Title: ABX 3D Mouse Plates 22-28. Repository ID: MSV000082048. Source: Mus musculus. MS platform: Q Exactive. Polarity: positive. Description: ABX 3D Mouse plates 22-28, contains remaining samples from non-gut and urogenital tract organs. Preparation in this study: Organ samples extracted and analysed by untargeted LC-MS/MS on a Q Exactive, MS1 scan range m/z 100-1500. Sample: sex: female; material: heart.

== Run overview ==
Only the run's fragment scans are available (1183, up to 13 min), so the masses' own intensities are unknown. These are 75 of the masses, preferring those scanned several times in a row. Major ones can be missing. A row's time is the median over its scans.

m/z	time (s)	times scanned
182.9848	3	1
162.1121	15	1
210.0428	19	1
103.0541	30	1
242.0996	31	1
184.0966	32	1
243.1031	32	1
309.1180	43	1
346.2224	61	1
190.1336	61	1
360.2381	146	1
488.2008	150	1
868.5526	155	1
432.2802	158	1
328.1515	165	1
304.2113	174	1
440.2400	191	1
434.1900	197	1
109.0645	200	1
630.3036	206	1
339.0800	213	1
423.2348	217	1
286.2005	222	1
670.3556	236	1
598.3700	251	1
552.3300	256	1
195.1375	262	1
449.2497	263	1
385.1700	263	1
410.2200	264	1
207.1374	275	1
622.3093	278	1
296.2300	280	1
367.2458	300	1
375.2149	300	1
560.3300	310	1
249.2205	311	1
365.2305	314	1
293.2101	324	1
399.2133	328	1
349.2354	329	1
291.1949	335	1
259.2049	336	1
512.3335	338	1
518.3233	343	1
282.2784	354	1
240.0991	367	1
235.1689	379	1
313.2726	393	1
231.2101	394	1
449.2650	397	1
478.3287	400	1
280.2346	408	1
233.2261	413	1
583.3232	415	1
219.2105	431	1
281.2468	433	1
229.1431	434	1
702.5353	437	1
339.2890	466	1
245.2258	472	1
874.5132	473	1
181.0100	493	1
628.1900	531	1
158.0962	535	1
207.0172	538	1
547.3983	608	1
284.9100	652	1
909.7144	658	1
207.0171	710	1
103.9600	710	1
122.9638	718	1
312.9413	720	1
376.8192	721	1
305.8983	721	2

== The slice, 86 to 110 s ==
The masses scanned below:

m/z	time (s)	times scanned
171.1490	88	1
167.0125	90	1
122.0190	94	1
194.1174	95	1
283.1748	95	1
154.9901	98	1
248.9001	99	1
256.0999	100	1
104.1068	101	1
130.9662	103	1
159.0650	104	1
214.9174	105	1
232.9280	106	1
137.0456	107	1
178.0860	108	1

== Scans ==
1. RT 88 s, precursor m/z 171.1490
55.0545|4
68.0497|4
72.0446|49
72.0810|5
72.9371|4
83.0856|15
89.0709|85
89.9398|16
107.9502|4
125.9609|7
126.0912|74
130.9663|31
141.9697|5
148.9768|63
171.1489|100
Losses from the precursor: C2H7N to 126.0912. Peaks explained: 126.0912 C7H12NO+, 89.0709 C3H9N2O+, 83.0856 C6H11+, 72.0446 C3H6NO+. [M+H]+ of C9H18N2O; best candidate, uncertain: 3-Cyclohexyl-1,1-dimethylurea, CN(C)C(=O)NC1CCCCC1. Confidence 0.57.
Possible structures for C9H18N2O [M+H]+ (probability): 57% 3-Cyclohexyl-1,1-dimethylurea, CN(C)C(=O)NC1CCCCC1; 43% something else

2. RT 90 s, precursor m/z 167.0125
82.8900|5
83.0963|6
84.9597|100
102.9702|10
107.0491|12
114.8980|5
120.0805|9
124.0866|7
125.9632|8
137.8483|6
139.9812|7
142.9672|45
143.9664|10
Likely inorganic or metal-containing ion. A better scan would help confirm this. Confidence 0.78.

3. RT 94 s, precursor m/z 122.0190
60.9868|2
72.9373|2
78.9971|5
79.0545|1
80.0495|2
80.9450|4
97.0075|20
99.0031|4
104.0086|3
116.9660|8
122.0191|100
Losses from the precursor: H2O to 104.0086.

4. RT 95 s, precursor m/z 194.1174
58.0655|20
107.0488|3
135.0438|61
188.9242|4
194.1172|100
Losses from the precursor: C3H9N to 135.0438. [M]+ of C11H16NO2; best candidate, uncertain: (4-carboxyphenyl)methyl-trimethylazanium, C[N+](C)(C)Cc1ccc(C(=O)O)cc1. Confidence 0.58.
Possible structures for C11H16NO2 [M]+ (probability): 58% (4-carboxyphenyl)methyl-trimethylazanium, C[N+](C)(C)Cc1ccc(C(=O)O)cc1; 6% (3-carboxyphenyl)methyl-trimethylazanium, C[N+](C)(C)Cc1cccc(C(=O)O)c1; 36% something else

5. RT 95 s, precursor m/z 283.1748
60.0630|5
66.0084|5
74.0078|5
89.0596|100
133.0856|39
[M+H]+ of C12H26O7, probably Hexaethylene glycol, OCCOCCOCCOCCOCCOCCO. Confidence 0.86. Class: Organooxygen compounds.
Possible structures for C12H26O7 [M+H]+ (probability): 86% Hexaethylene glycol, OCCOCCOCCOCCOCCOCCO; 14% something else

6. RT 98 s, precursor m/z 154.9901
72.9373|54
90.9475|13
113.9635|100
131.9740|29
Likely inorganic or metal-containing ion. Confidence 0.80.

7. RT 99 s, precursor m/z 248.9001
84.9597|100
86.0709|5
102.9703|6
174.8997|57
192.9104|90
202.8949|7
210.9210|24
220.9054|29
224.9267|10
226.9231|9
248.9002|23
Likely inorganic or metal-containing ion. Confidence 0.80.

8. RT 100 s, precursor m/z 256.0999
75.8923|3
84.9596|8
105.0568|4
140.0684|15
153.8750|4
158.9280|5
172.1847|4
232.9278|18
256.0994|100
Tentative composition C12H18NO3S+. This ion alone may not settle the call.

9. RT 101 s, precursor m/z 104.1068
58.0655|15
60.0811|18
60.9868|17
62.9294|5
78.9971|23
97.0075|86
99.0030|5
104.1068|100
Losses from the precursor: C2H6O to 58.0655. Peaks explained: 60.0811 C3H10N+, 58.0655 C3H8N+. Composition C5H14NO+; not identified further.

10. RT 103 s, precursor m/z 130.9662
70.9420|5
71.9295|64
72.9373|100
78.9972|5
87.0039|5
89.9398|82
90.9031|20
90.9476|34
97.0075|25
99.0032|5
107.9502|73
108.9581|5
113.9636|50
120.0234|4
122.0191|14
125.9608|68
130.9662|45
Likely iron adduct ion: FeC2H5NO2+. Confidence 0.97.

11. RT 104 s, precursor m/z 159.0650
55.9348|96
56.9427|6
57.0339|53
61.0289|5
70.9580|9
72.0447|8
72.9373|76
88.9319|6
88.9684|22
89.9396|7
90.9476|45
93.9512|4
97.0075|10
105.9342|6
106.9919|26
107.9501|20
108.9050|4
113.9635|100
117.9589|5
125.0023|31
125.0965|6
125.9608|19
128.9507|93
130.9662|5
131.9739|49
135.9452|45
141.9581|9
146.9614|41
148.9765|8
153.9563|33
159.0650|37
Tentative composition C7H11O4+. A better scan would help confirm this. Some main peaks are unassigned, so the spectrum may be mixed.

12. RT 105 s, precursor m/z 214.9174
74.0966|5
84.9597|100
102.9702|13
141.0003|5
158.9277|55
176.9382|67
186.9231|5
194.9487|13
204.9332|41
Likely inorganic or metal-containing ion. Confidence 0.80.

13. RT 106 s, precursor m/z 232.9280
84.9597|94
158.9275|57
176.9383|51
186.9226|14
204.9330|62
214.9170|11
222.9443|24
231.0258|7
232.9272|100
Likely inorganic or metal-containing ion. Confidence 0.80.

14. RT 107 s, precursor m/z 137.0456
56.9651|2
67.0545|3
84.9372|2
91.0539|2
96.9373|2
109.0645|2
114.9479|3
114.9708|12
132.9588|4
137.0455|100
Tentative composition C5H5N4O+. This spectrum alone may not be enough to confirm it.

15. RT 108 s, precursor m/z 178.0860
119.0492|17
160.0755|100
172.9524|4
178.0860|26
Losses from the precursor: H2O to 160.0755. Peaks explained: 160.0755 C10H10NO+, 119.0492 C8H7O+. [M+H]+ of C10H11NO2, probably 5-Hydroxytryptophol, OCCc1c[nH]c2ccc(O)cc12. Confidence 0.74.
Possible structures for C10H11NO2 [M+H]+ (probability): 74% 5-Hydroxytryptophol, OCCc1c[nH]c2ccc(O)cc12; 26% something else

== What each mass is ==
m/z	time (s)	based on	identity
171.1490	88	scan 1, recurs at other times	tentatively 3-Cyclohexyl-1,1-dimethylurea, C9H18N2O [M+H]+ (perhaps background, or a peak's tail)
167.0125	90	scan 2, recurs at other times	probably an inorganic or metal-containing ion (perhaps background, or a peak's tail)
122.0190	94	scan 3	unassigned
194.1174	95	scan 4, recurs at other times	tentatively (4-carboxyphenyl)methyl-trimethylazanium, C11H16NO2 [M]+, usually a lab contaminant (perhaps background, or a peak's tail)
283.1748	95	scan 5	likely Hexaethylene glycol, C12H26O7 [M+H]+, usually a lab contaminant
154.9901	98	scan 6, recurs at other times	probably an inorganic or metal-containing ion (perhaps background, or a peak's tail)
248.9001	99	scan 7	probably an inorganic or metal-containing ion
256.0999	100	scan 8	tentatively C12H18NO3S+
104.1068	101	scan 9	probably C5H14NO+
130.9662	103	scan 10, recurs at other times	probably an iron adduct ion (perhaps background, or a peak's tail)
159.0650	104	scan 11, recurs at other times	tentatively C7H11O4+ (the spectrum may be mixed) (perhaps background, or a peak's tail)
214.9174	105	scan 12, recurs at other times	probably an inorganic or metal-containing ion (perhaps background, or a peak's tail)
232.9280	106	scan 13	probably an inorganic or metal-containing ion
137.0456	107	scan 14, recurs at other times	tentatively C5H5N4O+ (perhaps background, or a peak's tail)
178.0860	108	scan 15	likely 5-Hydroxytryptophol, C10H11NO2 [M+H]+